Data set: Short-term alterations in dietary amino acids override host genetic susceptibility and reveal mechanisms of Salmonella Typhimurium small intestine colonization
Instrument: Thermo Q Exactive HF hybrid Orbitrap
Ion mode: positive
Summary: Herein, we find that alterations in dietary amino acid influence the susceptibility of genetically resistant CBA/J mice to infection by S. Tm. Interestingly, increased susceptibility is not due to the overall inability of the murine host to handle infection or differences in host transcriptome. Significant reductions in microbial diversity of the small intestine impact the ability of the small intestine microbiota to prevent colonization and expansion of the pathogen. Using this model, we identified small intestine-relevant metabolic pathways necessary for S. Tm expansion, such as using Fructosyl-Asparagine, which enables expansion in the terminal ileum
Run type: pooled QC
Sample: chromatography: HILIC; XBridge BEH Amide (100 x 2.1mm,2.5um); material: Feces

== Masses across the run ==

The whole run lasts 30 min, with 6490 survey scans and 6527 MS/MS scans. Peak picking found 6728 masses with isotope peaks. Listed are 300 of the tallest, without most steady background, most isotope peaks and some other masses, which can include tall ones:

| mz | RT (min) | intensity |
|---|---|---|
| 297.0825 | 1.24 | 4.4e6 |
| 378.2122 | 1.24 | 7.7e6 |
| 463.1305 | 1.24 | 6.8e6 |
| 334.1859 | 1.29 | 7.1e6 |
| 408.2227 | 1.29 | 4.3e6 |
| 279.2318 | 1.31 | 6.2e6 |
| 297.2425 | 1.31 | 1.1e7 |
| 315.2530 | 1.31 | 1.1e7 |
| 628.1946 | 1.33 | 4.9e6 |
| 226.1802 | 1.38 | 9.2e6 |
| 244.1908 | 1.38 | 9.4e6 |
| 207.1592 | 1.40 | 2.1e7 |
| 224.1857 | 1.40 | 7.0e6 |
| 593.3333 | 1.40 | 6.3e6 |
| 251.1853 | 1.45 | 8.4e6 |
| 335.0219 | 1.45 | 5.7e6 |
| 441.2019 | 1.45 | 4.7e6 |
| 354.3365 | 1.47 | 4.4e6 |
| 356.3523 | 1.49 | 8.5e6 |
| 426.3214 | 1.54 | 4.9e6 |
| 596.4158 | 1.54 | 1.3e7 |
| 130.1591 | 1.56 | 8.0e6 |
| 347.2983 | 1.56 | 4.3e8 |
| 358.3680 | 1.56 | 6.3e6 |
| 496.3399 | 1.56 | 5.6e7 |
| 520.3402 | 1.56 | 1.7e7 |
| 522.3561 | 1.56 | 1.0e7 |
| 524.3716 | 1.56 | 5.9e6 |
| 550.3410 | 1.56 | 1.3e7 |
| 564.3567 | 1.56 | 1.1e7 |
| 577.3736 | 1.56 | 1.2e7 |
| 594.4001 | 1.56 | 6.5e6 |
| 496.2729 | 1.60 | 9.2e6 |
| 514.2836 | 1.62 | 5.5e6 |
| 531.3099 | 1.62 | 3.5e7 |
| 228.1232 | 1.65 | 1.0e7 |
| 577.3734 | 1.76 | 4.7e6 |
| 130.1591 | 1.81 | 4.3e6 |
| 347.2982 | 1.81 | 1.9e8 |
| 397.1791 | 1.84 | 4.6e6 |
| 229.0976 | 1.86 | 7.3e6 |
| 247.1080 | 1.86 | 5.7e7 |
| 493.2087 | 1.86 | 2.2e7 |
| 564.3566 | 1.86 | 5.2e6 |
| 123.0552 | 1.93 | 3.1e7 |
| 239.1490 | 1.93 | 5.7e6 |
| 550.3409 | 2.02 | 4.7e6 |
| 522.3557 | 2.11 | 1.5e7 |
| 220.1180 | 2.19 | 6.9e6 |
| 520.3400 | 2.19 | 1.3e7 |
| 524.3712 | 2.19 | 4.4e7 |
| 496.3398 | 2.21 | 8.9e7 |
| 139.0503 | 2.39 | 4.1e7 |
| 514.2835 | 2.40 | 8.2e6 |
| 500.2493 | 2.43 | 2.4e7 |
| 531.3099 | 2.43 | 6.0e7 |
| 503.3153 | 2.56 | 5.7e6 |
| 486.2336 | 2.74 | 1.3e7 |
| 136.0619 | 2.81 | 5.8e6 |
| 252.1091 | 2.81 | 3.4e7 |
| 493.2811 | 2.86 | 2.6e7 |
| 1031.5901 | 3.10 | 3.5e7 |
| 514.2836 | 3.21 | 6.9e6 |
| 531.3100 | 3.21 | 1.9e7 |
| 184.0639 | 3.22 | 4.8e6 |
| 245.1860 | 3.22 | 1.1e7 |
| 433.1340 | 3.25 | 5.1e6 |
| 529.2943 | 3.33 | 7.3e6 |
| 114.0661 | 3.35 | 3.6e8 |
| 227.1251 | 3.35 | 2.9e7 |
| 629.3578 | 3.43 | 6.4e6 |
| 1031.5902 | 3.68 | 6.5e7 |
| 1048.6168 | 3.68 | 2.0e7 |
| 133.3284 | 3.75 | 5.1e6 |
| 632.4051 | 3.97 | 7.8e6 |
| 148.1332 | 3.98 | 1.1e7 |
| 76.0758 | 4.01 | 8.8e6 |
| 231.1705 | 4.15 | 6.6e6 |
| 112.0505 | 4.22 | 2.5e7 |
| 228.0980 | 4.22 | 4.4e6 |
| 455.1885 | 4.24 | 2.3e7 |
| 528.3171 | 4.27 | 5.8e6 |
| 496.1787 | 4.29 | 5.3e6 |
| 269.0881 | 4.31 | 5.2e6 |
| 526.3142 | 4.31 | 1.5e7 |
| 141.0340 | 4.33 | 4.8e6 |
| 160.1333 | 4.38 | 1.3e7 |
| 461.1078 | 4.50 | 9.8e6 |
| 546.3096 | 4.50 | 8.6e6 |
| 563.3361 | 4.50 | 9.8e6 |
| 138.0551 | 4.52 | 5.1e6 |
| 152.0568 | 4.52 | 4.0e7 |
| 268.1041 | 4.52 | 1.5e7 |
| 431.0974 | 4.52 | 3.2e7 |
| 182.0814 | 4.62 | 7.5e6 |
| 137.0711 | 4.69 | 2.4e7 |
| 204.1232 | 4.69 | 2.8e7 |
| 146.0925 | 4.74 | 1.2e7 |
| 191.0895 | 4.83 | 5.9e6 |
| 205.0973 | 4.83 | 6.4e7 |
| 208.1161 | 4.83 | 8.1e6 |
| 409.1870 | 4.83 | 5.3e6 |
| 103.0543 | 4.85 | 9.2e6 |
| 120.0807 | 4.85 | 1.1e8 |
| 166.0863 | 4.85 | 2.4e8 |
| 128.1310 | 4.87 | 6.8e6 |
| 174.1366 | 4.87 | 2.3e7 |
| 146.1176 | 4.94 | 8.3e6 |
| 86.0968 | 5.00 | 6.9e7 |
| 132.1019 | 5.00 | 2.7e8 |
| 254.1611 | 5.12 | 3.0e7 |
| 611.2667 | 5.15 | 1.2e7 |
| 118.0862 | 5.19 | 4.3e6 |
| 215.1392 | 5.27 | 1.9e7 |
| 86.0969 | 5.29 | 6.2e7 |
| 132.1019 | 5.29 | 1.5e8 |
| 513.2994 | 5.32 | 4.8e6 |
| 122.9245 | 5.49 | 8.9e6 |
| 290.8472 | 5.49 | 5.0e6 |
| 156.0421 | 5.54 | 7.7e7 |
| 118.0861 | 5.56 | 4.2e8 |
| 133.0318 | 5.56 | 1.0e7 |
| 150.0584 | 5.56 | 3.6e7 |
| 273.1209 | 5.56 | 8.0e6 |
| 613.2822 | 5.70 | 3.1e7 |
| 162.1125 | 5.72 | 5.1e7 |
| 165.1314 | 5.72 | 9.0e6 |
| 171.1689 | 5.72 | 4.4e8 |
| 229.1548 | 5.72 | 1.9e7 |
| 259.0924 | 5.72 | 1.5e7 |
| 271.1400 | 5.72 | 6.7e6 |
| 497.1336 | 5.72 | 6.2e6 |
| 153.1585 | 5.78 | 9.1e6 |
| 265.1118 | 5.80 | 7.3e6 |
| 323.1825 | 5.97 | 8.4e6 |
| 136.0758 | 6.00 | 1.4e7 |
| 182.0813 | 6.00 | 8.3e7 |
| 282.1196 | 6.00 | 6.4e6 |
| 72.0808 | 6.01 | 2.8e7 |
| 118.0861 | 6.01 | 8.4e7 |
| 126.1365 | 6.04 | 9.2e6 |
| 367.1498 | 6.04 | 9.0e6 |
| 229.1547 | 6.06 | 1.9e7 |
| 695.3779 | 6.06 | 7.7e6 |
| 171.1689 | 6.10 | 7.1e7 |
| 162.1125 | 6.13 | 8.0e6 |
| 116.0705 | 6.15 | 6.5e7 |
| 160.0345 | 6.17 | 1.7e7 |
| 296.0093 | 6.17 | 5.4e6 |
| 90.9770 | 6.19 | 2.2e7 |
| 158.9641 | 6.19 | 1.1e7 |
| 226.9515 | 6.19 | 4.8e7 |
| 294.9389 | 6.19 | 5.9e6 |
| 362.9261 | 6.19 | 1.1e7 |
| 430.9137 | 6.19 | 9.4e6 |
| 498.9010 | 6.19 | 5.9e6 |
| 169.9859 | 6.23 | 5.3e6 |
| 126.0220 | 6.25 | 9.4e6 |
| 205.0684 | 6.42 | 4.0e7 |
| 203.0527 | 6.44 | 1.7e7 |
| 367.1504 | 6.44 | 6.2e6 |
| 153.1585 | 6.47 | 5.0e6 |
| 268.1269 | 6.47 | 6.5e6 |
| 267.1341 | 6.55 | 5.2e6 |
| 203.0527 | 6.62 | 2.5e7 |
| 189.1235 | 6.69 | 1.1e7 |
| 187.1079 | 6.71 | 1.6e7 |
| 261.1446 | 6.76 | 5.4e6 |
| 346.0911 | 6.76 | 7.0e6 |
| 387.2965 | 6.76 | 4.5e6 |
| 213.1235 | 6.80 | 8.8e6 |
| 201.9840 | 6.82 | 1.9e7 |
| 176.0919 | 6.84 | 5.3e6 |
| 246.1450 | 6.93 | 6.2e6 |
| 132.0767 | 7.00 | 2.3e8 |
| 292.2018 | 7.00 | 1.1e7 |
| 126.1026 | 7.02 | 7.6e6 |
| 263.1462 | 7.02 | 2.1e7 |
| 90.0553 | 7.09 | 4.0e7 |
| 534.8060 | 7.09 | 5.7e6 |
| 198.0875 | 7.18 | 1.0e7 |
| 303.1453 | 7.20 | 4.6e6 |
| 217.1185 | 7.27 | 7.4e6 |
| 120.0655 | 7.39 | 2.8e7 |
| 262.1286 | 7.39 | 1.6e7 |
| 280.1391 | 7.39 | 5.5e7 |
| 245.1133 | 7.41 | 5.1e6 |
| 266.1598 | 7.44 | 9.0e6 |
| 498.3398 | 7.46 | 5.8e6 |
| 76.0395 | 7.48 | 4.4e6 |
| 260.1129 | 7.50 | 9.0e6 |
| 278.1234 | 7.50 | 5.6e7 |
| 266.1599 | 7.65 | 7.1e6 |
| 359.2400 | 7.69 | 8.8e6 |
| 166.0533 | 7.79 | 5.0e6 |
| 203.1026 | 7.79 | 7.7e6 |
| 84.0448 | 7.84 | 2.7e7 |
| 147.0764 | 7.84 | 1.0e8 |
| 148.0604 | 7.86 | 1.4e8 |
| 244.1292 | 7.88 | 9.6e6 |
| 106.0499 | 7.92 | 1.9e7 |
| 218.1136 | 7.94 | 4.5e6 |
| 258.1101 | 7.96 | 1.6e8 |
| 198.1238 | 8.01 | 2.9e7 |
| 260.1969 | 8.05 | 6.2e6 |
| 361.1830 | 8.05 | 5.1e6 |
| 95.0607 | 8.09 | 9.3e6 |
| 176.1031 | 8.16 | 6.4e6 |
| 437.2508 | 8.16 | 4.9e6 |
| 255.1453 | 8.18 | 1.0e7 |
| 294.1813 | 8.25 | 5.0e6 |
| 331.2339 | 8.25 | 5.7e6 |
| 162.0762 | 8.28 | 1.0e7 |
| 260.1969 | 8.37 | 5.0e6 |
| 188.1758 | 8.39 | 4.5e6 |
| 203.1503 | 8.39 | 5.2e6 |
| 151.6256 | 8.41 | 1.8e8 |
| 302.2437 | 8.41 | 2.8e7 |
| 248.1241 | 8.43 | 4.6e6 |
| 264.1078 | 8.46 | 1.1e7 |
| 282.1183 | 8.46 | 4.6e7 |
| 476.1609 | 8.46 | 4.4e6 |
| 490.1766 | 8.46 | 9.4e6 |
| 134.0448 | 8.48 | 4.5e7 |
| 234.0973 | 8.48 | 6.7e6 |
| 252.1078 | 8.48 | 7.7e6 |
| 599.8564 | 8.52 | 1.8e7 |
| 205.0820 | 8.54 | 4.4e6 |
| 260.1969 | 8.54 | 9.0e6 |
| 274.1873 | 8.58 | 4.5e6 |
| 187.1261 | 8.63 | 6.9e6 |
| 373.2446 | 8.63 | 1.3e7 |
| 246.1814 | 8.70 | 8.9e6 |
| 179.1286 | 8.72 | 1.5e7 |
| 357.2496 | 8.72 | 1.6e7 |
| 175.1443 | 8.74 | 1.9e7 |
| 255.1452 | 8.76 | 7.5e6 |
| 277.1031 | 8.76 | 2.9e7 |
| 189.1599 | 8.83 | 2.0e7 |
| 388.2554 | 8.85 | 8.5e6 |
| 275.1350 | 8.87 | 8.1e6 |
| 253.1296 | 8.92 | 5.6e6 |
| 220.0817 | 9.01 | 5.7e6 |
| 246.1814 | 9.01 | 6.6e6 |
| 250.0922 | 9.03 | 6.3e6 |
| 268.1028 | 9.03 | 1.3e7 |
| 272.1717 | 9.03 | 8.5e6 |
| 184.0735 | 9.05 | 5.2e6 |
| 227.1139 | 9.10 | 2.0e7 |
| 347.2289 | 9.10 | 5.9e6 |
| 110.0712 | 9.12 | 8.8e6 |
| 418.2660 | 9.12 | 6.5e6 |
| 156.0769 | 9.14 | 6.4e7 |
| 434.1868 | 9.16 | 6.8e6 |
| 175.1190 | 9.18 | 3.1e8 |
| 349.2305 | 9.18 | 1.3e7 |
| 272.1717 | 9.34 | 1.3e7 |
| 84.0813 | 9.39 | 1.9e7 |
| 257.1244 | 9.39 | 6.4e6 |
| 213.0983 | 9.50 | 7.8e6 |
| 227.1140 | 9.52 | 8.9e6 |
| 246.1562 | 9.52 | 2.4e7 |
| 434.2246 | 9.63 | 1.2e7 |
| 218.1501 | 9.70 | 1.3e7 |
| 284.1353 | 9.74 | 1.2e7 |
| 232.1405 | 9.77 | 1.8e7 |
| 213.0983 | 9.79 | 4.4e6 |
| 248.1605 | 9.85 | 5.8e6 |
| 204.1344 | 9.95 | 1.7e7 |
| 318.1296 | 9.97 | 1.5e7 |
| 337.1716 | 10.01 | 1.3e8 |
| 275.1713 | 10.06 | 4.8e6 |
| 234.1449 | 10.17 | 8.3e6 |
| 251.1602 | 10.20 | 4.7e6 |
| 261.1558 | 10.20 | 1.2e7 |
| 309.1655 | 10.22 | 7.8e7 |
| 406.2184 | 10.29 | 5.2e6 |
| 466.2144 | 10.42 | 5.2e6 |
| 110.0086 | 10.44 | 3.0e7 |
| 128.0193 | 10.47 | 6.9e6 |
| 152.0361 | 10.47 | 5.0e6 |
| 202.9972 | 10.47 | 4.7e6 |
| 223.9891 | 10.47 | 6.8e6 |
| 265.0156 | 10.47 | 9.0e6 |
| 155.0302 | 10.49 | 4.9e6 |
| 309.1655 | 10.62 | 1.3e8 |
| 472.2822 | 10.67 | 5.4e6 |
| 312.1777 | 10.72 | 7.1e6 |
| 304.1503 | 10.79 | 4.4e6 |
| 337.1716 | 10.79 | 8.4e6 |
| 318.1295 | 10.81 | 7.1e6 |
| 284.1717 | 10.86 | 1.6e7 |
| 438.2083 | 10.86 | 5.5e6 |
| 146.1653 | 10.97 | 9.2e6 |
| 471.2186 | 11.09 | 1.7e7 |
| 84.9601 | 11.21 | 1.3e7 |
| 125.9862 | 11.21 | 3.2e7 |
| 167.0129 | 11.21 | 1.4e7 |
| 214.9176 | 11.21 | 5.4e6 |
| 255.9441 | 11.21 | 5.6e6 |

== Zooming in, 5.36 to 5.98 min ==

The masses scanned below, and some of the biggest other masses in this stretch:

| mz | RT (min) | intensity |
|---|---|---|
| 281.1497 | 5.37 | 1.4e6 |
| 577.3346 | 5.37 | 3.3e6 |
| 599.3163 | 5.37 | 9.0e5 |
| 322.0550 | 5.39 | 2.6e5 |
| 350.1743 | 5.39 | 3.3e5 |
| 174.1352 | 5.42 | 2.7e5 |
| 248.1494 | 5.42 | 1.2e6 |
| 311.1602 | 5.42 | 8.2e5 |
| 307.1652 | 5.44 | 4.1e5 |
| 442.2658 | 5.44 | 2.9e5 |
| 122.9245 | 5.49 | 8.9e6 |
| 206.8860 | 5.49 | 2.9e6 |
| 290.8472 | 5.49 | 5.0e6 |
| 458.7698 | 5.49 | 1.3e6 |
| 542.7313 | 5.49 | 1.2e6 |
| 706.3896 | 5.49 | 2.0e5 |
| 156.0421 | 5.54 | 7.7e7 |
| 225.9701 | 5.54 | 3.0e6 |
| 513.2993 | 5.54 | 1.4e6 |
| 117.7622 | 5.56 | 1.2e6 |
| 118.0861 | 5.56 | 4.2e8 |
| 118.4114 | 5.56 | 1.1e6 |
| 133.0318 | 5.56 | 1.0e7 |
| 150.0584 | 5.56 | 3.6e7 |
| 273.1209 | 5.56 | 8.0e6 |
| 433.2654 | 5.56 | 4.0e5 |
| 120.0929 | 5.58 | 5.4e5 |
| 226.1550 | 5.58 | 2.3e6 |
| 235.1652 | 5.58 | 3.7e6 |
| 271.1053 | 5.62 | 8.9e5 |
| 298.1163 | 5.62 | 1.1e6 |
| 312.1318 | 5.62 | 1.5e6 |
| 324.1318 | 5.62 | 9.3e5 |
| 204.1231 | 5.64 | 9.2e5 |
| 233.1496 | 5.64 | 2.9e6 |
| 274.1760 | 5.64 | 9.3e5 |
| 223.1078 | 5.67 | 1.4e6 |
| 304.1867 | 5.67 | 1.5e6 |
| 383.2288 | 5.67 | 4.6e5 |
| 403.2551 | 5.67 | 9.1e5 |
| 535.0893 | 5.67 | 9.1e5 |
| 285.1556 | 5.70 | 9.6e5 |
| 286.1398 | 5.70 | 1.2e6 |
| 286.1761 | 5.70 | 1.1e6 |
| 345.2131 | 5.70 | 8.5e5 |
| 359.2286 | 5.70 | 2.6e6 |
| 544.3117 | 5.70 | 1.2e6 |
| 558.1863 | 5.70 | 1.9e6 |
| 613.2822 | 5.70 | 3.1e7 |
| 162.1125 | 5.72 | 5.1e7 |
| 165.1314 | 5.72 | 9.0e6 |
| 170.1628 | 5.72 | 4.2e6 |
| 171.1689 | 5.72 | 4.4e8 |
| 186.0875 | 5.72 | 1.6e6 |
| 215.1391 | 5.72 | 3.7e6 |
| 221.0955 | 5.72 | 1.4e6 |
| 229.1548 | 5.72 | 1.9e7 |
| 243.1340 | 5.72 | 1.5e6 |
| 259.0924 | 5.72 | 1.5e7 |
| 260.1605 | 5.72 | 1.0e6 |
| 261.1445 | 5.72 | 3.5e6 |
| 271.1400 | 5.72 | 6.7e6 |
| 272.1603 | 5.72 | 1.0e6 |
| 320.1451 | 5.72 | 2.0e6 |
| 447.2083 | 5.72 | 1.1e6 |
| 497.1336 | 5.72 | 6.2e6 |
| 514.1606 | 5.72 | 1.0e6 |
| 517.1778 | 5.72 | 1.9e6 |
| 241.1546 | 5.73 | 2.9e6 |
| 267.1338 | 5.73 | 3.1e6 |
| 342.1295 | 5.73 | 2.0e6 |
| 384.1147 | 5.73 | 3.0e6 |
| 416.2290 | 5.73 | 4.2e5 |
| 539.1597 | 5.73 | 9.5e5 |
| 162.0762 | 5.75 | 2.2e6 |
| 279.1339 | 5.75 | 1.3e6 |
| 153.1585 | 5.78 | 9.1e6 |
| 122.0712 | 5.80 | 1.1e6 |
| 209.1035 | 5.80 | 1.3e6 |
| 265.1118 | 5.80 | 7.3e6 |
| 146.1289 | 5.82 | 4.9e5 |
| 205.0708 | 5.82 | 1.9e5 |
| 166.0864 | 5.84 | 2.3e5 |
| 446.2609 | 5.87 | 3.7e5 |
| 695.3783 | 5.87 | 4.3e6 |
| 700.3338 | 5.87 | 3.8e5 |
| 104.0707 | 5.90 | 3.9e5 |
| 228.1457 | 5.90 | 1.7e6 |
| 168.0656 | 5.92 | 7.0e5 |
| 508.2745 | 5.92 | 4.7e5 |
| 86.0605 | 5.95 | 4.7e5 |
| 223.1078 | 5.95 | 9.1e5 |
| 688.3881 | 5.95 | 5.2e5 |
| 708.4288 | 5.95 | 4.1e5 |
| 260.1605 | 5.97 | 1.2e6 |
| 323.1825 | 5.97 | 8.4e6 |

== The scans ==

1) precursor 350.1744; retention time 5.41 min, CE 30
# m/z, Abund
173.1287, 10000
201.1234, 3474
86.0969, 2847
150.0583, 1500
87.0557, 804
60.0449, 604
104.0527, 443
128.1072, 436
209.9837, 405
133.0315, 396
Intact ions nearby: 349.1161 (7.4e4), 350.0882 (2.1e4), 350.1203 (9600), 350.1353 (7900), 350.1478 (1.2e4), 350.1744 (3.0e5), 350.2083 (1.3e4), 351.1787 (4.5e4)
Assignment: C14H28N3O5S+; most likely C14H27N3O5S as [M+H]+. No structure assigned. Estimated probability 0.99.
Peak formulas, by exact mass:
- 60.0449 = C2H6NO+
- 86.0969 = C5H12N+
- 87.0557 = C3H7N2O+
- 104.0527 = C4H10NS+
- 128.1072 = C7H14NO+
- 150.0583 = C5H12NO2S+
- 173.1287 = C8H17N2O2+
- 201.1234 = C9H17N2O3+
Chance of each structure for C14H27N3O5S [M+H]+:
- Ser-Ile-Met, CCC(C)C(NC(=O)C(N)CO)C(=O)NC(CCSC)C(=O)O (11%)
- Ser-Leu-Met, CSCCC(NC(=O)C(CC(C)C)NC(=O)C(N)CO)C(=O)O (6%)
- not listed (83%)

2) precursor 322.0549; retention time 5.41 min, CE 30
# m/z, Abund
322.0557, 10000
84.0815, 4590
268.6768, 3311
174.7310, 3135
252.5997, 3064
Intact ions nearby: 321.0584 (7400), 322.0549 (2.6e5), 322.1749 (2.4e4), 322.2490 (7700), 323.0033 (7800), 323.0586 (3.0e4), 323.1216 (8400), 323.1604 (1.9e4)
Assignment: Composition C10H13KN5O5+; not identified further. Another ion of the same compound would help confirm this.

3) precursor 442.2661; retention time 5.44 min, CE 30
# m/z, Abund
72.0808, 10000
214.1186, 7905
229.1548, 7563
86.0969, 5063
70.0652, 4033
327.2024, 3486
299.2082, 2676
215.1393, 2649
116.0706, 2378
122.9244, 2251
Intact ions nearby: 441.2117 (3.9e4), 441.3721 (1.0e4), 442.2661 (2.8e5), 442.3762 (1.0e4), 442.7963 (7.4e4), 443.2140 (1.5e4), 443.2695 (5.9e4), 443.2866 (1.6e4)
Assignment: C20H36N5O6+; most likely C20H35N5O6 as [M+H]+. No structure assigned. Estimated probability 0.97.
Peak formulas, by exact mass:
- 70.0652 = C4H8N+
- 72.0808 = C4H10N+
- 86.0969 = C5H12N+
- 116.0706 = C5H10NO2+
- 214.1186 = C9H16N3O3+
- 215.1393 = C10H19N2O3+
- 229.1548 = C11H21N2O3+
- 299.2082 = C14H27N4O3+
- 327.2024 = C15H27N4O4+

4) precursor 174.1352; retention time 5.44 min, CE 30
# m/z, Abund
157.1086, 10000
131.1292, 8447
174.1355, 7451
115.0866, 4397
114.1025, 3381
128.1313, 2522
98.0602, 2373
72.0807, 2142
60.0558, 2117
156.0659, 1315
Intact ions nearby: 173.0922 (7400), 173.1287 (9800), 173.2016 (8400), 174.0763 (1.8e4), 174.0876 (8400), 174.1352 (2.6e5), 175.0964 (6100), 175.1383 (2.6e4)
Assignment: C6H16N5O+; most likely C6H15N5O as [M+H]+. No structure assigned. Estimated probability 0.97.
Peak formulas, by exact mass:
- 72.0807 = C4H10N+
- 114.1025 = C5H12N3+ (CH4N2O lost)
- 115.0866 = C5H11N2O+ (CH5N3 lost)
- 131.1292 = C5H15N4+ (HNCO lost)
- 157.1086 = C6H13N4O+ (NH3 lost)
- 174.1355 = precursor
Chance of each structure for C6H15N5O [M+H]+:
- 4-(diaminomethylideneamino)butylurea, N=C(N)NCCCCNC(N)=O (in silico) (20%)
- not listed (80%)

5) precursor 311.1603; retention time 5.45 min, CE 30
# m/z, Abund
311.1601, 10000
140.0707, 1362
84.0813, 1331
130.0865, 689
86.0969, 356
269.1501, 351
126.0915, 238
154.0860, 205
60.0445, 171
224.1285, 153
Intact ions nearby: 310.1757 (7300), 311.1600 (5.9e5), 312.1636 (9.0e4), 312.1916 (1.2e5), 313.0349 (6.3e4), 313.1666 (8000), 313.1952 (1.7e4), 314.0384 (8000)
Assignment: C15H23N2O5+; most likely C15H22N2O5 as [M+H]+. No structure assigned. Estimated probability 0.98.
Peak formulas, by exact mass:
- 60.0445 = C2H6NO+
- 84.0813 = C5H10N+
- 86.0969 = C5H12N+
- 126.0915 = C7H12NO+
- 130.0865 = C6H12NO2+
- 140.0707 = C7H10NO2+
- 154.0860 = C8H12NO2+
- 224.1285 = C12H18NO3+ (C3H5NO2 lost)
- 269.1501 = C13H21N2O4+ (C2H2O lost)
- 311.1601 = precursor
Chance of each structure for C15H22N2O5 [M+H]+:
- COc1cn(CCCCC(NC(C)=O)C(=O)O)c(C)cc1=O (in silico) (7%)
- CCc1c(O)c(=O)ccn1CCCCC(NC(C)=O)C(=O)O (in silico) (3%)
- not listed (90%)

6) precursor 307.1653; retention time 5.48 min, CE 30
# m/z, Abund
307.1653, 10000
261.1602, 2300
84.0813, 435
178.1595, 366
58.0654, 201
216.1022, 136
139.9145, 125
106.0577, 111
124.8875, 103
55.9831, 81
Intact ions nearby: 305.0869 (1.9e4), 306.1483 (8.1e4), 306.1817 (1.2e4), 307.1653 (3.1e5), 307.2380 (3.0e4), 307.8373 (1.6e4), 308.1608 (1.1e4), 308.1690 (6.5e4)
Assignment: Composition C16H23N2O4+; not identified further. Estimated probability 0.99.
Peak formulas, by exact mass:
- 58.0654 = C3H8N+
- 84.0813 = C5H10N+
- 178.1595 = C12H20N+
- 216.1022 = C13H14NO2+ (C3H9NO2 lost)
- 261.1602 = C15H21N2O2+ (CH2O2 lost)
- 307.1653 = precursor

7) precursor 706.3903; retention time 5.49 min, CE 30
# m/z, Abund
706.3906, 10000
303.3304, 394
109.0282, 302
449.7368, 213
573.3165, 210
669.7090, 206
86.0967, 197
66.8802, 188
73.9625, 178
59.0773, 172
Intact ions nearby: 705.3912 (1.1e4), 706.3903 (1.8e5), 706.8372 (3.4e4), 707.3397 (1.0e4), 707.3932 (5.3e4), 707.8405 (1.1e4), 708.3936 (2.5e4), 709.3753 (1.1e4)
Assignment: Ion formula probably C32H57KN7O8+. Another ion of the same compound would help confirm this.

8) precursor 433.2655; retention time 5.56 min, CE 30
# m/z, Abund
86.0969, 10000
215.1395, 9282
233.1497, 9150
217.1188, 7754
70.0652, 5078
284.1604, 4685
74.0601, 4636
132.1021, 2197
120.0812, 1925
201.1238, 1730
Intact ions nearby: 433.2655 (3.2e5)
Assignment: C19H37N4O7+; most likely C19H36N4O7 as [M+H]+. No structure assigned. Estimated probability 0.99.
Peak formulas, by exact mass:
- 70.0652 = C4H8N+
- 74.0601 = C3H8NO+
- 86.0969 = C5H12N+
- 120.0812 = C8H10N+
- 132.1021 = C6H14NO2+
- 201.1238 = C9H17N2O3+
- 215.1395 = C10H19N2O3+
- 217.1188 = C9H17N2O4+
- 233.1497 = C10H21N2O4+
- 284.1604 = C13H22N3O4+

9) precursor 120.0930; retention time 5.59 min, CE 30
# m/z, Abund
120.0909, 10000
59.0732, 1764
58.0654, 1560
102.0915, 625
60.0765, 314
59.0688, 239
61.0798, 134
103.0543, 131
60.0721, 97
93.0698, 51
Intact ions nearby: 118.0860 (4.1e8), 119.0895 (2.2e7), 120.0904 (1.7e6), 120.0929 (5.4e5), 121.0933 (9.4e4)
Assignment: No confident match or formula.

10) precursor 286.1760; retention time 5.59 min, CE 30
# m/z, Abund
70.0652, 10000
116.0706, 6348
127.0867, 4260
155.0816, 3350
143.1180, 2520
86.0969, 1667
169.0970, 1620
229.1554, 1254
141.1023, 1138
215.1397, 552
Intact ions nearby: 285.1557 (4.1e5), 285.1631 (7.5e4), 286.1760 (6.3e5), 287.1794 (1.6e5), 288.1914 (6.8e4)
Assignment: C13H24N3O4+; most likely C13H23N3O4 as [M+H]+. No structure assigned. Estimated probability 0.95.
Peak formulas, by exact mass:
- 70.0652 = C4H8N+
- 86.0969 = C5H12N+
- 116.0706 = C5H10NO2+
- 127.0867 = C6H11N2O+
- 141.1023 = C7H13N2O+
- 143.1180 = C7H15N2O+
- 155.0816 = C7H11N2O2+
- 169.0970 = C8H13N2O2+
- 215.1397 = C10H19N2O3+ (C3H5NO lost)
- 229.1554 = C11H21N2O3+ (C2H3NO lost)
Chance of each structure for C13H23N3O4 [M+H]+:
- Gly-Pro-Ile, CCC(C)C(NC(=O)C1CCCN1C(=O)CN)C(=O)O (15%)
- Gly-Pro-Leu, CC(C)CC(NC(=O)C1CCCN1C(=O)CN)C(=O)O (10%)
- not listed (75%)

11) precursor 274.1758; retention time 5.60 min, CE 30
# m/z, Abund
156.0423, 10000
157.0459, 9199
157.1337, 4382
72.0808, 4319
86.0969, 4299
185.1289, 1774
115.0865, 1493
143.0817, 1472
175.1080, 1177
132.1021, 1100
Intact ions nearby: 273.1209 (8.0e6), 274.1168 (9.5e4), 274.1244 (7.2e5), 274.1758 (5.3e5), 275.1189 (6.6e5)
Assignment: Composition C12H24N3O4+; not identified further. Another ion of the same compound would help confirm this. Estimated probability 0.90.
Peak formulas, by exact mass:
- 72.0808 = C4H10N+
- 86.0969 = C5H12N+
- 115.0865 = C5H11N2O+
- 132.1021 = C6H14NO2+
- 143.0817 = C6H11N2O2+
- 156.0423 = C7H8O4+•
- 157.1337 = C8H17N2O+
- 175.1080 = C7H15N2O3+ (C5H9NO lost)
- 185.1289 = C9H17N2O2+ (C3H7NO2 lost)

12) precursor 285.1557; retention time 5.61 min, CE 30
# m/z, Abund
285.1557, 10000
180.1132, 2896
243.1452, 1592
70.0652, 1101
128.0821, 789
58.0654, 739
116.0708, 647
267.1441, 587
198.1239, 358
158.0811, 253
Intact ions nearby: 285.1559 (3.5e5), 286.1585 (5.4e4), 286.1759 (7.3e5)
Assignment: C12H21N4O4+; most likely C12H20N4O4 as [M+H]+. No structure assigned. Estimated probability 0.79.
Peak formulas, by exact mass:
- 58.0654 = C3H8N+
- 70.0652 = C4H8N+
- 116.0708 = C5H10NO2+
- 128.0821 = C5H10N3O+
- 158.0811 = C7H12NO3+
- 180.1132 = C9H14N3O+
- 198.1239 = C9H16N3O2+ (C3H5NO2 lost)
- 243.1452 = C10H19N4O3+ (C2H2O lost)
- 285.1557 = precursor
Chance of each structure for C12H20N4O4 [M+H]+:
- CC(=O)NC(CCCN=C1NC(=O)C(C)N1C)C(=O)O (in silico) (13%)
- not listed (87%)

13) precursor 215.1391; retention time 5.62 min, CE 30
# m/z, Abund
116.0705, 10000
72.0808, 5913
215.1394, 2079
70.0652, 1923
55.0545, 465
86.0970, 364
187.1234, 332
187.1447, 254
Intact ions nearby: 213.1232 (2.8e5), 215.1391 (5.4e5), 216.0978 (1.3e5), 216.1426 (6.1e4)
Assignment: [M+H]+ of Valylproline (C10H18N2O3); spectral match. CC(C)C(N)C(=O)N1CCCC1C(=O)O.
Peak formulas, by exact mass:
- 55.0545 = C4H7+
- 70.0652 = C4H8N+ pyrrolinium (proline/pyrrolidine immonium)
- 72.0808 = C4H10N+ valine immonium
- 86.0970 = C5H12N+
- 116.0705 = C5H10NO2+ (*N1CCCC1C(=O)O)
- 215.1394 = precursor

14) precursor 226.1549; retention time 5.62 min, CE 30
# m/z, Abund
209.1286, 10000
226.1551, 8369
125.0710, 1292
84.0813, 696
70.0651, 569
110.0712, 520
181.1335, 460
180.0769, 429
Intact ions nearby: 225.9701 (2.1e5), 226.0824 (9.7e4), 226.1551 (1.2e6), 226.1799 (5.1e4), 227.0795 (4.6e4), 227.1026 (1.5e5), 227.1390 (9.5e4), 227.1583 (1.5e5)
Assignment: C11H20N3O2+; most likely C11H19N3O2 as [M+H]+. No structure assigned. Estimated probability 0.80. Class: Carboxylic acids and derivatives.
Peak formulas, by exact mass:
- 70.0651 = C4H8N+
- 84.0813 = C5H10N+
- 110.0712 = C5H8N3+
- 125.0710 = C6H9N2O+
- 181.1335 = C10H17N2O+ (CH3NO lost)
- 209.1286 = C11H17N2O2+ (NH3 lost)
- 226.1551 = precursor

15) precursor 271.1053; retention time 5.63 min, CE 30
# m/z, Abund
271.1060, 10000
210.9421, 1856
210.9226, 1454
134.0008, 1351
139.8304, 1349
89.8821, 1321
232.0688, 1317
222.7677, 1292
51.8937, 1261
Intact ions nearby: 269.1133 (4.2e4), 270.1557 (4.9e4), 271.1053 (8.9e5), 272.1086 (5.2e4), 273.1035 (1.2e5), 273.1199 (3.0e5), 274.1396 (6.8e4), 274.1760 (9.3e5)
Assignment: Composition C10H20KN2O4+; not identified further. Another ion of the same compound would help confirm this.

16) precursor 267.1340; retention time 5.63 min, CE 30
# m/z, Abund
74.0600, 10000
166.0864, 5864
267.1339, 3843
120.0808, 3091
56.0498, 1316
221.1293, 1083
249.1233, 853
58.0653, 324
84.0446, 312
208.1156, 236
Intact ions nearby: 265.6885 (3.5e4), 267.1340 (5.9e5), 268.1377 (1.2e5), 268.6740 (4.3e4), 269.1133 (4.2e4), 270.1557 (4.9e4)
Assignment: Level 2: H-Thr-Phe-OH | C13H18N2O4 | [M+H]+ | CC(O)C(N)C(=O)NC(Cc1ccccc1)C(=O)O.
Peak formulas, by exact mass:
- 56.0498 = C3H6N+
- 58.0653 = C3H8N+
- 74.0600 = C3H8NO+
- 84.0446 = C4H6NO+
- 120.0808 = C8H10N+ phenylalanine immonium
- 166.0864 = C9H12NO2+ (*NC(Cc1ccccc1)C(=O)O)
- 221.1293 = C12H17N2O2+ (CH2O2 lost)
- 249.1233 = C13H17N2O3+ (H2O lost)
- 267.1339 = precursor

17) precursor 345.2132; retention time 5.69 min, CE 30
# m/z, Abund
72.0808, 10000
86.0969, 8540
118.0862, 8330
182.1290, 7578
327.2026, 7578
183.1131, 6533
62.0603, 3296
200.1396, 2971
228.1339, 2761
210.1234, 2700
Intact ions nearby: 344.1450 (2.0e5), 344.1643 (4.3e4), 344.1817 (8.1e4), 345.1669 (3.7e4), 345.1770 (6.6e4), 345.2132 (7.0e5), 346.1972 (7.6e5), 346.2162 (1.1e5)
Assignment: [M+H]+ of C15H28N4O5; a weak lead is Gln-Val-Val, CC(C)C(NC(=O)C(NC(=O)C(N)CCC(N)=O)C(C)C)C(=O)O or something close to it. Estimated probability 0.51.
Peak formulas, by exact mass:
- 62.0603 = C2H8NO+
- 72.0808 = C4H10N+
- 86.0969 = C5H12N+
- 118.0862 = C5H12NO2+
- 182.1290 = C9H16N3O+
- 183.1131 = C9H15N2O2+
- 200.1396 = C9H18N3O2+
- 210.1234 = C10H16N3O2+
- 228.1339 = C10H18N3O3+
- 327.2026 = C15H27N4O4+ (H2O lost)
Chance of each structure for C15H28N4O5 [M+H]+:
- Gln-Val-Val, CC(C)C(NC(=O)C(NC(=O)C(N)CCC(N)=O)C(C)C)C(=O)O (39%)
- not listed (61%)

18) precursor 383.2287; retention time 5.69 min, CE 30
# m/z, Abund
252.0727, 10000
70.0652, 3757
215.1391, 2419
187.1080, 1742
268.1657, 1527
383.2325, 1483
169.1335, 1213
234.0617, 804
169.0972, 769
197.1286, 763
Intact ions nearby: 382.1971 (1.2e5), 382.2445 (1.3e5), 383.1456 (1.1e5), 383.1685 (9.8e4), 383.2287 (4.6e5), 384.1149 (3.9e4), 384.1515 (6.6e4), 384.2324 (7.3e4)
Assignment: Fragments with one fitting formula: 169.1335 C9H17N2O+, 169.0972 C8H13N2O2+, 70.0652 C4H8N+.

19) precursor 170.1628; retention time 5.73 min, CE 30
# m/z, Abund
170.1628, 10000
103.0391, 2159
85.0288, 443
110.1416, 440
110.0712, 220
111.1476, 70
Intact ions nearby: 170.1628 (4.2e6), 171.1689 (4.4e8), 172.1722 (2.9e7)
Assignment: Neutral losses: C2H4O2 to 110.1416.

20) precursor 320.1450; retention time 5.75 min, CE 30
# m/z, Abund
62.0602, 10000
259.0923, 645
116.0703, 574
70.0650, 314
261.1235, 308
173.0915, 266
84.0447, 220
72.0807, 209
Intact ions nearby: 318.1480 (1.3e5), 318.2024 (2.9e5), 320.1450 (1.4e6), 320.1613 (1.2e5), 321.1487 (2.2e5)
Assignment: C12H22N3O7+; most likely C12H21N3O7 as [M+H]+. No structure assigned. Estimated probability 0.73.
Peak formulas, by exact mass:
- 62.0602 = C2H8NO+
- 116.0703 = C5H10NO2+
- 259.0923 = C10H15N2O6+ (C2H7NO lost)

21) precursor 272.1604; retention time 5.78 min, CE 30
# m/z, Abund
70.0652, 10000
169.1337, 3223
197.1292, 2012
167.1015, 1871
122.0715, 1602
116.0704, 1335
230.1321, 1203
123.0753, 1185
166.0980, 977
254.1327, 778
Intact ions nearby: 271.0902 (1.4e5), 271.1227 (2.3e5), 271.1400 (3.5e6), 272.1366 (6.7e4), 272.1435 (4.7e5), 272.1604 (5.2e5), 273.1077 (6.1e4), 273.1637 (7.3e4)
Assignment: Likely Pro-Val-Gly, CC(C)C(NC(=O)C1CCCN1)C(=O)NCC(=O)O or a close isomer (C12H21N3O4, [M+H]+). Estimated probability 0.76. The spectrum may be mixed.
Peak formulas, by exact mass:
- 70.0652 = C4H8N+
- 116.0704 = C5H10NO2+
- 122.0715 = C6H8N3+
- 166.0980 = C8H12N3O+
- 169.1337 = C9H17N2O+
- 197.1292 = C10H17N2O2+ (C2H5NO2 lost)

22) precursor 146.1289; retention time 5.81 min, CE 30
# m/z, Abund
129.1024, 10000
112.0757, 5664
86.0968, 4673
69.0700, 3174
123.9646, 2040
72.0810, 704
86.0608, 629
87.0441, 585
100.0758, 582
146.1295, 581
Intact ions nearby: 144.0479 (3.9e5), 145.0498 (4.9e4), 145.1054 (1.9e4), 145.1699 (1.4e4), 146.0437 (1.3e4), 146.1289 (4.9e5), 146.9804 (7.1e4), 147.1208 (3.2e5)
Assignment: C6H16N3O+; most likely C6H15N3O as [M+H]+. No structure assigned. Estimated probability 0.85.
Peak formulas, by exact mass:
- 69.0700 = C5H9+ (CH7N3O lost)
- 72.0810 = C4H10N+ (C2H6N2O lost)
- 86.0608 = C4H8NO+ (C2H8N2 lost)
- 86.0968 = C5H12N+ (CH4N2O lost)
- 100.0758 = C5H10NO+ (CH6N2 lost)
- 129.1024 = C6H13N2O+ (NH3 lost)
- 146.1295 = precursor
Chance of each structure for C6H15N3O [M+H]+:
- 5-aminopentylurea, NCCCCCNC(N)=O (in silico) (18%)
- not listed (82%)

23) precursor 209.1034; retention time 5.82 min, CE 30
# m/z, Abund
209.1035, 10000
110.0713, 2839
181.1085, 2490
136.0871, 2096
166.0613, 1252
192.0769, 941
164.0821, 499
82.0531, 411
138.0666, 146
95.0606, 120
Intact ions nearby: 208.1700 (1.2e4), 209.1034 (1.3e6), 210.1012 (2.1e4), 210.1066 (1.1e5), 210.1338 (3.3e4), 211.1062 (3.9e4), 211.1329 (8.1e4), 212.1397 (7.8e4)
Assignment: Composition C9H13N4O2+; not identified further. Estimated probability 1.00.
Peak formulas, by exact mass:
- 95.0606 = C5H7N2+
- 110.0713 = C5H8N3+ (C4H5NO2 lost)
- 136.0871 = C7H10N3+ (C2H3NO2 lost)
- 138.0666 = C6H8N3O+ (C3H5NO lost)
- 164.0821 = C8H10N3O+ (CH3NO lost)
- 166.0613 = C7H8N3O2+ (C2H5N lost)
- 181.1085 = C8H13N4O+ (CO lost)
- 192.0769 = C9H10N3O2+ (NH3 lost)
- 209.1035 = precursor

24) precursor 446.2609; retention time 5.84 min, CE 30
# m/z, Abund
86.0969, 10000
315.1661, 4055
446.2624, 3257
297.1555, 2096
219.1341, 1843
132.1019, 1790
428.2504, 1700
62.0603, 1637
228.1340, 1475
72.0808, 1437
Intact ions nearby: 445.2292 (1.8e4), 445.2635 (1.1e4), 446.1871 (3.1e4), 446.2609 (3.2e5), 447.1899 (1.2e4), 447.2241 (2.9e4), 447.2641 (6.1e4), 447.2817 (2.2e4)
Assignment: C19H36N5O7+; most likely C19H35N5O7 as [M+H]+. No structure assigned. Estimated probability 0.96.
Peak formulas, by exact mass:
- 62.0603 = C2H8NO+
- 72.0808 = C4H10N+
- 86.0969 = C5H12N+
- 132.1019 = C6H14NO2+
- 219.1341 = C9H19N2O4+
- 228.1340 = C10H18N3O3+
- 297.1555 = C13H21N4O4+
- 315.1661 = C13H23N4O5+
- 428.2504 = C19H34N5O6+ (H2O lost)
- 446.2624 = precursor

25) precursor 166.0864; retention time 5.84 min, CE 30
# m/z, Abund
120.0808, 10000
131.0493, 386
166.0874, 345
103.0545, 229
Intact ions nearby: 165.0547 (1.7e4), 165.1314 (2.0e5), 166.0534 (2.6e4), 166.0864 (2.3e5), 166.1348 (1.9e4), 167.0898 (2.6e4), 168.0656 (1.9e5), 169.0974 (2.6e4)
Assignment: Best structure, with high confidence: Phenylalanine, NC(Cc1ccccc1)C(=O)O (C9H11NO2, [M+H]+). Estimated probability 0.94.
Peak formulas, by exact mass:
- 120.0808 = C8H10N+ phenylalanine immonium
- 166.0874 = precursor
Chance of each structure for C9H11NO2 [M+H]+:
- Phenylalanine, NC(Cc1ccccc1)C(=O)O (94%)
- not listed (6%)

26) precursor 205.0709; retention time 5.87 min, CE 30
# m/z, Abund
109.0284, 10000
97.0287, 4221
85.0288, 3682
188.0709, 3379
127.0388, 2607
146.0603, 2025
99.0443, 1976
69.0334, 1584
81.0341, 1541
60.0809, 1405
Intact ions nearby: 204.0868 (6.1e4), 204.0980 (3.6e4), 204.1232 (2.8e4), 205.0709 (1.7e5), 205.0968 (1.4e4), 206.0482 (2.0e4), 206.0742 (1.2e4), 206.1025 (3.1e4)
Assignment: Composition C8H13O6+; not identified further. Estimated probability 1.00.
Peak formulas, by exact mass:
- 69.0334 = C4H5O+
- 81.0341 = C5H5O+
- 85.0288 = C4H5O2+
- 97.0287 = C5H5O2+
- 99.0443 = C5H7O2+
- 109.0284 = C6H5O2+
- 127.0388 = C6H7O3+ (C2H6O3 lost)

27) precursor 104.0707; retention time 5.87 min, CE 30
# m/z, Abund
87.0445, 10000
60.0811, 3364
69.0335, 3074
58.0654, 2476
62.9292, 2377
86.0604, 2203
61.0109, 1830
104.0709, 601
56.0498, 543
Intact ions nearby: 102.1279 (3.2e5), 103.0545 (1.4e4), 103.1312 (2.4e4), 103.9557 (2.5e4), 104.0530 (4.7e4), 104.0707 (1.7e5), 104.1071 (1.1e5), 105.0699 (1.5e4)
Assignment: Tentatively gamma-Aminobutyric acid, NCCCC(=O)O (C4H9NO2, [M+H]+). Estimated probability 0.57. The spectrum may be mixed.
Peak formulas, by exact mass:
- 56.0498 = C3H6N+ (CH4O2 lost)
- 58.0654 = C3H8N+ (CH2O2 lost)
- 60.0811 = C3H10N+ (CO2 lost)
- 69.0335 = C4H5O+ (H2O + NH3 lost)
- 86.0604 = C4H8NO+ (H2O lost)
- 87.0445 = C4H7O2+ (NH3 lost)
- 104.0709 = precursor
Chance of each structure for C4H9NO2 [M+H]+:
- gamma-Aminobutyric acid, NCCCC(=O)O (57%)
- 3-Aminobutanoic acid, CC(N)CC(=O)O (4%)
- not listed (39%)

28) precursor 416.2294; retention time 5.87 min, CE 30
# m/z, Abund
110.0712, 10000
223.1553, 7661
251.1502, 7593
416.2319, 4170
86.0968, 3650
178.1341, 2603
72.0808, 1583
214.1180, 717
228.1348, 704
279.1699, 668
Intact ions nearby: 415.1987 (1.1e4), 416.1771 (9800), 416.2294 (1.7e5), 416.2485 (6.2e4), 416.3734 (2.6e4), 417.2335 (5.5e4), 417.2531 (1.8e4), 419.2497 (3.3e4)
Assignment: [M+H]+ of C21H29N5O4; a weak lead is CC(C)CC(NC(=O)C(N)Cc1cnc[nH]1)C(=O)NC(Cc1ccccc1)C(=O)O or something close to it. Estimated probability 0.52.
Peak formulas, by exact mass:
- 72.0808 = C4H10N+
- 86.0968 = C5H12N+
- 110.0712 = C5H8N3+
- 178.1341 = C10H16N3+
- 214.1180 = C9H16N3O3+
- 223.1553 = C11H19N4O+
- 228.1348 = C10H18N3O3+
- 251.1502 = C12H19N4O2+
- 279.1699 = C15H23N2O3+
- 416.2319 = precursor
Chance of each structure for C21H29N5O4 [M+H]+:
- CC(C)CC(NC(=O)C(N)Cc1cnc[nH]1)C(=O)NC(Cc1ccccc1)C(=O)O (13%)
- CC(C)CC(N)C(=O)NC(Cc1cnc[nH]1)C(=O)NC(Cc1ccccc1)C(=O)O (9%)
- CCC(C)C(NC(=O)C(N)Cc1cnc[nH]1)C(=O)NC(Cc1ccccc1)C(=O)O (6%)
- not listed (72%)

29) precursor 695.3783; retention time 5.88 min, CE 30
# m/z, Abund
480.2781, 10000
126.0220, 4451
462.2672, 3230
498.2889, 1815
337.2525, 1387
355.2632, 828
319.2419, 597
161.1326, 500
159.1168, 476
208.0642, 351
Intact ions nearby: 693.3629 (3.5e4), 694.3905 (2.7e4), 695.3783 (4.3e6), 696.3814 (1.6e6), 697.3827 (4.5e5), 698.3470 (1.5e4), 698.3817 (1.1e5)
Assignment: C32H59N2O12S+; most likely C32H55NO12S as [M+NH4]+. No structure assigned.

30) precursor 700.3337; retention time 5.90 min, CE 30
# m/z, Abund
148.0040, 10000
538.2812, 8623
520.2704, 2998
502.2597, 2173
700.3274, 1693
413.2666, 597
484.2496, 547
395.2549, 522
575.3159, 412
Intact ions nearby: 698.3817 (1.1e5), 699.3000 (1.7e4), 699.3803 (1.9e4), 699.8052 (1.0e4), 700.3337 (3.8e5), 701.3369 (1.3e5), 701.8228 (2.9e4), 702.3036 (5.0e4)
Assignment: Elutes with scan 29, and together they fit one molecule, C32H55NO12S, as [M+NH4]+ there and [M+Na]+ here. [M+Na]+ of C32H55NO12S; a weak lead is CC(CCC(=O)NCCS(=O)(=O)O)C1CCC2C3C(O)CC4CC(OC5OC(CO)C(O)C(O)C5O)CCC4(C)C3CC(O)C12C or something close to it. Estimated probability 0.51.
Peak formulas, by exact mass:
- 395.2549 = C24H36NaO3+
- 413.2666 = C24H38NaO4+
- 502.2597 = C26H41NNaO5S+
- 520.2704 = C26H43NNaO6S+
- 538.2812 = C26H45NNaO7S+
- 700.3274 = precursor

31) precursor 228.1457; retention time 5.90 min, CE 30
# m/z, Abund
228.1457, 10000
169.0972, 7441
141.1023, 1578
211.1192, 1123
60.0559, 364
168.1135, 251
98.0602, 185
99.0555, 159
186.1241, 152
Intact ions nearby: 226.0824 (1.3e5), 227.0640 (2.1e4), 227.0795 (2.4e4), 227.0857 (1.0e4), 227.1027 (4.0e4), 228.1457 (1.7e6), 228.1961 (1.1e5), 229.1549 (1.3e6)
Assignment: C9H18N5O2+; most likely C9H17N5O2 as [M+H]+. No structure assigned. Estimated probability 0.99.
Peak formulas, by exact mass:
- 141.1023 = C7H13N2O+ (C2H5N3O lost)
- 169.0972 = C8H13N2O2+ (CH5N3 lost)
- 211.1192 = C9H15N4O2+ (NH3 lost)
- 228.1457 = precursor
Chance of each structure for C9H17N5O2 [M+H]+:
- CC1NC(=O)C(CCCNC(=N)N)NC1=O (in silico) (15%)
- CCN1C(=O)NC(=O)C1CCCN=C(N)N (3%)
- not listed (82%)

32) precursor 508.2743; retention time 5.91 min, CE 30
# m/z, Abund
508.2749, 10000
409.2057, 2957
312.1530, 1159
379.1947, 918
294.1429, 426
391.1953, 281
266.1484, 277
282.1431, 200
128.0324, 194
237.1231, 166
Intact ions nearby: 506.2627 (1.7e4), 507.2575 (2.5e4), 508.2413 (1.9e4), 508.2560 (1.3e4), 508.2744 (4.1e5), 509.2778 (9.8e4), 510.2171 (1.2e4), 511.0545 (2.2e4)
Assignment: C22H39N5NaO7+; most likely C22H39N5O7 as [M+Na]+. No structure assigned. Estimated probability 0.99. Class: Polypeptides.
Peak formulas, by exact mass:
- 128.0324 = C3H7NNaO3+
- 237.1231 = C12H17N2O3+
- 266.1484 = C11H21N3NaO3+
- 282.1431 = C11H21N3NaO4+
- 294.1429 = C12H21N3NaO4+
- 312.1530 = C12H23N3NaO5+
- 379.1947 = C16H28N4NaO5+
- 391.1953 = C17H28N4NaO5+
- 409.2057 = C17H30N4NaO6+ (C5H9NO lost)
- 508.2749 = precursor
Chance of each structure for C22H39N5O7 [M+Na]+:
- CCC(C)C(N)C(=O)NC(C)C(=O)NC(CO)C(=O)N1CCCC1C(=O)NC(C(=O)O)C(C)C (in silico) (5%)
- CC(C)CC(N)C(=O)NC(C)C(=O)NC(CO)C(=O)N1CCCC1C(=O)NC(C(=O)O)C(C)C (in silico) (5%)
- not listed (90%)

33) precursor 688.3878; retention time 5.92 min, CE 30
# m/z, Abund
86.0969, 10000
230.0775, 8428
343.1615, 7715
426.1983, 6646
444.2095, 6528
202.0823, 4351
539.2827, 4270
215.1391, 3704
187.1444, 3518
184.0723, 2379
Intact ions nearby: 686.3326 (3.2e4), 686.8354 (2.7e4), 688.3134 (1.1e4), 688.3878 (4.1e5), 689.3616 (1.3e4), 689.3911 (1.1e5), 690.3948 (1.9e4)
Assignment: C30H54N7O11+; most likely C30H53N7O11 as [M+H]+. No structure assigned. Estimated probability 0.94.
Peak formulas, by exact mass:
- 86.0969 = C5H12N+
- 187.1444 = C9H19N2O2+
- 202.0823 = C7H12N3O4+
- 215.1391 = C10H19N2O3+
- 230.0775 = C8H12N3O5+
- 343.1615 = C14H23N4O6+
- 444.2095 = C18H30N5O8+
- 539.2827 = C24H39N6O8+

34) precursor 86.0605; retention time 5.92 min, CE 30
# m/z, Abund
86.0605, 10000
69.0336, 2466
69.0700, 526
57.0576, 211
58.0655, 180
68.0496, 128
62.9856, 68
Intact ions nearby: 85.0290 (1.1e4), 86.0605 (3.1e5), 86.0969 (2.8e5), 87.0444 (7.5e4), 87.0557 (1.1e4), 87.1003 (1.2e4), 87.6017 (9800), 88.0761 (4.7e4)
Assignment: Neutral losses: NH3 to 69.0336. Fragments with one fitting formula: 69.0336 C4H5O+, 68.0496 C4H6N+, 58.0655 C3H8N+.

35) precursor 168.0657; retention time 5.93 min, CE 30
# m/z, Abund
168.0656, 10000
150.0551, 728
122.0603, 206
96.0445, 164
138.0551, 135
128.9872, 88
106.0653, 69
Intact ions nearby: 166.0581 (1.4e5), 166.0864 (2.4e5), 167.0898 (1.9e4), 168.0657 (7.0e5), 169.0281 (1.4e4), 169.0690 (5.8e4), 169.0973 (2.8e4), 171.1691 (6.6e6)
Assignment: C8H10NO3+; most likely C8H9NO3 as [M+H]+. No structure assigned. Estimated probability 0.95.
Peak formulas, by exact mass:
- 96.0445 = C5H6NO+ (C3H4O2 lost)
- 106.0653 = C7H8N+ (CH2O3 lost)
- 122.0603 = C7H8NO+ (CH2O2 lost)
- 138.0551 = C7H8NO2+ (CH2O lost)
- 150.0551 = C8H8NO2+ (H2O lost)
- 168.0656 = precursor
Chance of each structure for C8H9NO3 [M+H]+:
- Pyridoxal, Cc1ncc(CO)c(C=O)c1O (14%)
- not listed (86%)

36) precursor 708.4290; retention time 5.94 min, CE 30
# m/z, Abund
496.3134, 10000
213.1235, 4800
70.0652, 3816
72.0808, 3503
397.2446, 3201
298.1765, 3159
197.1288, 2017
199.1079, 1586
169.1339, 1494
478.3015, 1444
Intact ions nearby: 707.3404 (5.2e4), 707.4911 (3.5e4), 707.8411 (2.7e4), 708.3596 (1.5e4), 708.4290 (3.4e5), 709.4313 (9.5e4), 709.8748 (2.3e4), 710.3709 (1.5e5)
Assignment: C34H58N7O9+; most likely C34H57N7O9 as [M+H]+. No structure assigned. Estimated probability 0.98. Class: Polypeptides.
Peak formulas, by exact mass:
- 70.0652 = C4H8N+
- 72.0808 = C4H10N+
- 169.1339 = C9H17N2O+
- 197.1288 = C10H17N2O2+
- 199.1079 = C9H15N2O3+
- 213.1235 = C10H17N2O3+
- 298.1765 = C14H24N3O4+
- 496.3134 = C24H42N5O6+
Chance of each structure for C34H57N7O9 [M+H]+:
- CC(C)C(NC(=O)C(NC(=O)C1CCCN1C(=O)C(N)C(C)O)C(C)C)C(=O)NC(C(=O)N1CCCC1C(=O)N1CCCC1C(=O)O)C(C)C (49%)
- not listed (51%)

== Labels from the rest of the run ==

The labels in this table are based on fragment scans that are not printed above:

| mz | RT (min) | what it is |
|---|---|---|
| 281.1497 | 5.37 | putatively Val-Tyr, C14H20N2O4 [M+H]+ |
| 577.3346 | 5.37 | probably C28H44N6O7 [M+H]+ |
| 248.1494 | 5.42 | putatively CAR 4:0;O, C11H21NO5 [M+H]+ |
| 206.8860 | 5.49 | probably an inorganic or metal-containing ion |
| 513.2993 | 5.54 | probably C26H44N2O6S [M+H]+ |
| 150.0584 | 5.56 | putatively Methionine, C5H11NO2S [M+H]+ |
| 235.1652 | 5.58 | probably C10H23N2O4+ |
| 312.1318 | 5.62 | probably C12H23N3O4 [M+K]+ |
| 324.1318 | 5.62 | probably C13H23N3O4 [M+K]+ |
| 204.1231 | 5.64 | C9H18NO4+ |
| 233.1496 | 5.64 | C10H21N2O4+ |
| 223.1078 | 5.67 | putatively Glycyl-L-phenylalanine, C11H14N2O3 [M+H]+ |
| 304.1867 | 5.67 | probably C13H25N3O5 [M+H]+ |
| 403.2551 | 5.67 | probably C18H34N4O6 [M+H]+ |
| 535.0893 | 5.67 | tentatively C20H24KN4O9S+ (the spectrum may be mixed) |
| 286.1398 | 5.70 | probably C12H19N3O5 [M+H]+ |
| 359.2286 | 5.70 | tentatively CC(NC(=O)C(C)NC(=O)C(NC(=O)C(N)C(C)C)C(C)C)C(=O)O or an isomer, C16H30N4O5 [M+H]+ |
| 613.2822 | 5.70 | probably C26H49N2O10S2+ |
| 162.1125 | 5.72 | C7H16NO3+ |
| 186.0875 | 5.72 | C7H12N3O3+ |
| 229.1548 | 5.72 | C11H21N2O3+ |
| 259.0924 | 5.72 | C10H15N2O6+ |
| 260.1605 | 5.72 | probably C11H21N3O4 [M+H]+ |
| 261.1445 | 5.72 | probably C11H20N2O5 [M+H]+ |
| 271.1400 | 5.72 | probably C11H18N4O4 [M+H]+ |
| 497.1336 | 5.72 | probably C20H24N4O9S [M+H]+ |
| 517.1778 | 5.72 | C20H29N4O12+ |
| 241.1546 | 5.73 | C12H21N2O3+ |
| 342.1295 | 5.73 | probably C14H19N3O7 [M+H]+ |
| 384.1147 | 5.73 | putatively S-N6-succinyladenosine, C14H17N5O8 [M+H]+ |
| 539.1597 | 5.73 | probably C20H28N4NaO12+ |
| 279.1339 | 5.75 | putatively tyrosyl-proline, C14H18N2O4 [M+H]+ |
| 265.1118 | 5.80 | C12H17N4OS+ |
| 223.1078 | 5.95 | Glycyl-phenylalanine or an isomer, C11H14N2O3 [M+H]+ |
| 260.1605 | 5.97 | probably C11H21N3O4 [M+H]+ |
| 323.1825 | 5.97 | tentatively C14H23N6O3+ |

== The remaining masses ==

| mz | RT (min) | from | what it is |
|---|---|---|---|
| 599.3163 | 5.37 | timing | probably [M+Na]+ of the molecule that gives 577.3346 (C28H44N6O7) |
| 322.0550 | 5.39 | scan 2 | probably C10H13KN5O5+ |
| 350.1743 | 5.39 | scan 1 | probably C14H27N3O5S [M+H]+ |
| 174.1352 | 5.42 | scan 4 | probably C6H15N5O [M+H]+ |
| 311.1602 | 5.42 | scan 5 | probably C15H22N2O5 [M+H]+ |
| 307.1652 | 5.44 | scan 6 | C16H23N2O4+ |
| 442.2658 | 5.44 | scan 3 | probably C20H35N5O6 [M+H]+ |
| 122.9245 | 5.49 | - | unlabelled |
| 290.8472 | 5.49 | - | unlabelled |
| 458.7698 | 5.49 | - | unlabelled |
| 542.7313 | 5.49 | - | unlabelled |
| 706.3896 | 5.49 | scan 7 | tentatively C32H57KN7O8+ |
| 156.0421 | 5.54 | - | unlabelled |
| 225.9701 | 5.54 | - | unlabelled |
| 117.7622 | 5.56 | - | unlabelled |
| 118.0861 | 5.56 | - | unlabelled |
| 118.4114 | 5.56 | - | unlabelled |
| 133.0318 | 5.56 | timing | probably [M+H-NH3]+ of the molecule that gives 150.0584 (putatively Methionine) |
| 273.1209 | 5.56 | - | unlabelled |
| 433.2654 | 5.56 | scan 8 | probably C19H36N4O7 [M+H]+ |
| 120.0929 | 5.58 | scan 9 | unlabelled |
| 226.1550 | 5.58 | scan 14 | probably C11H19N3O2 [M+H]+ |
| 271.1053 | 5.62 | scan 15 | probably C10H20KN2O4+ |
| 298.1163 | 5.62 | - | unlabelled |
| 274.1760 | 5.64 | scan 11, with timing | probably [M+H]+ of the molecule that gives 312.1318 (C12H23N3O4) |
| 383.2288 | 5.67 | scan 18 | unlabelled |
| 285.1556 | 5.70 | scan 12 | probably C12H20N4O4 [M+H]+ |
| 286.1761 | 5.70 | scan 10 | probably C13H23N3O4 [M+H]+ |
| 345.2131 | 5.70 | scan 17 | tentatively Gln-Val-Val or an isomer, C15H28N4O5 [M+H]+ |
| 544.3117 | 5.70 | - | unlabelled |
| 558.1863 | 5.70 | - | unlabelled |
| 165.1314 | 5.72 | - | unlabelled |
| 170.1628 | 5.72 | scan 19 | unlabelled |
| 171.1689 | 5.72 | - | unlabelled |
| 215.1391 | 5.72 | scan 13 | putatively Valylproline, C10H18N2O3 [M+H]+ |
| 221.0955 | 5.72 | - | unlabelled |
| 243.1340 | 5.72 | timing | probably [M+H-H2O]+ of the molecule that gives 261.1445 (C11H20N2O5) |
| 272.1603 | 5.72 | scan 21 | likely Pro-Val-Gly or an isomer, C12H21N3O4 [M+H]+ (the spectrum may be mixed) |
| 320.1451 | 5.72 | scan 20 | probably C12H21N3O7 [M+H]+ |
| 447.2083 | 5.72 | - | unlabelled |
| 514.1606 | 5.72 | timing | probably [M+NH4]+ of the molecule that gives 497.1336 (C20H24N4O9S) |
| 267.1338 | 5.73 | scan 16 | putatively H-Thr-Phe-OH, C13H18N2O4 [M+H]+ |
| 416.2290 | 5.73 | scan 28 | tentatively CC(C)CC(NC(=O)C(N)Cc1cnc[nH]1)C(=O)NC(Cc1ccccc1)C(=O)O or an isomer, C21H29N5O4 [M+H]+ |
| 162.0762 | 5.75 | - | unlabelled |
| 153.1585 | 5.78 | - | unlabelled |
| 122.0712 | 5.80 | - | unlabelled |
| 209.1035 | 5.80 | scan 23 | C9H13N4O2+ |
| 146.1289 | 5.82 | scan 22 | probably C6H15N3O [M+H]+ |
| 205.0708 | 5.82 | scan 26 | C8H13O6+ |
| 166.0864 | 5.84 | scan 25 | Phenylalanine, C9H11NO2 [M+H]+ |
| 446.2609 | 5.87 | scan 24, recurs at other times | probably C19H35N5O7 [M+H]+ (perhaps background, or a peak's tail) |
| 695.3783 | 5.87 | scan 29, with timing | probably [M+NH4]+ of the molecule that gives 700.3338 (C32H55NO12S) |
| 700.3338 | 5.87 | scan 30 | tentatively CC(CCC(=O)NCCS(=O)(=O)O)C1CCC2C3C(O)CC4CC(OC5OC(CO)C(O)C(O)C5O)CCC4(C)C3CC(O)C12C or an isomer, C32H55NO12S [M+Na]+ |
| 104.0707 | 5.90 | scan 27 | tentatively gamma-Aminobutyric acid, C4H9NO2 [M+H]+ (the spectrum may be mixed) |
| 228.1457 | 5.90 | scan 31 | probably C9H17N5O2 [M+H]+ |
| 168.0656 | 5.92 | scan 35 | probably C8H9NO3 [M+H]+ |
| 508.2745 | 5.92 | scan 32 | probably C22H39N5O7 [M+Na]+ |
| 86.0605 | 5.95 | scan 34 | unlabelled |
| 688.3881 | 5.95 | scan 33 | probably C30H53N7O11 [M+H]+ |
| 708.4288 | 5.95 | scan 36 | probably C34H57N7O9 [M+H]+ |

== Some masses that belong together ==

- At 5.37 min, 2 masses probably come from one molecule, C28H44N6O7: 577.3346 [M+H]+ and 599.3163 [M+Na]+.
- At 5.56 min, 2 masses probably come from one molecule, putatively Methionine (C5H11NO2S): 150.0584 [M+H]+ and 133.0318 [M+H-NH3]+.
- At 5.62 min, 2 masses probably come from one molecule, C12H23N3O4: 312.1318 [M+K]+ and 274.1760 [M+H]+.
- At 5.72 min, 2 masses probably come from one molecule, C20H24N4O9S: 497.1336 [M+H]+ and 514.1606 [M+NH4]+.
- At 5.72 min, 2 masses probably come from one molecule, C11H20N2O5: 261.1445 [M+H]+ and 243.1340 [M+H-H2O]+.
- At 5.87 min, 2 masses probably come from one molecule, tentatively CC(CCC(=O)NCCS(=O)(=O)O)C1CCC2C3C(O)CC4CC(OC5OC(CO)C(O)C(O)C5O)CCC4(C)C3CC(O)C12C or an isomer (C32H55NO12S): 700.3338 [M+Na]+ and 695.3783 [M+NH4]+.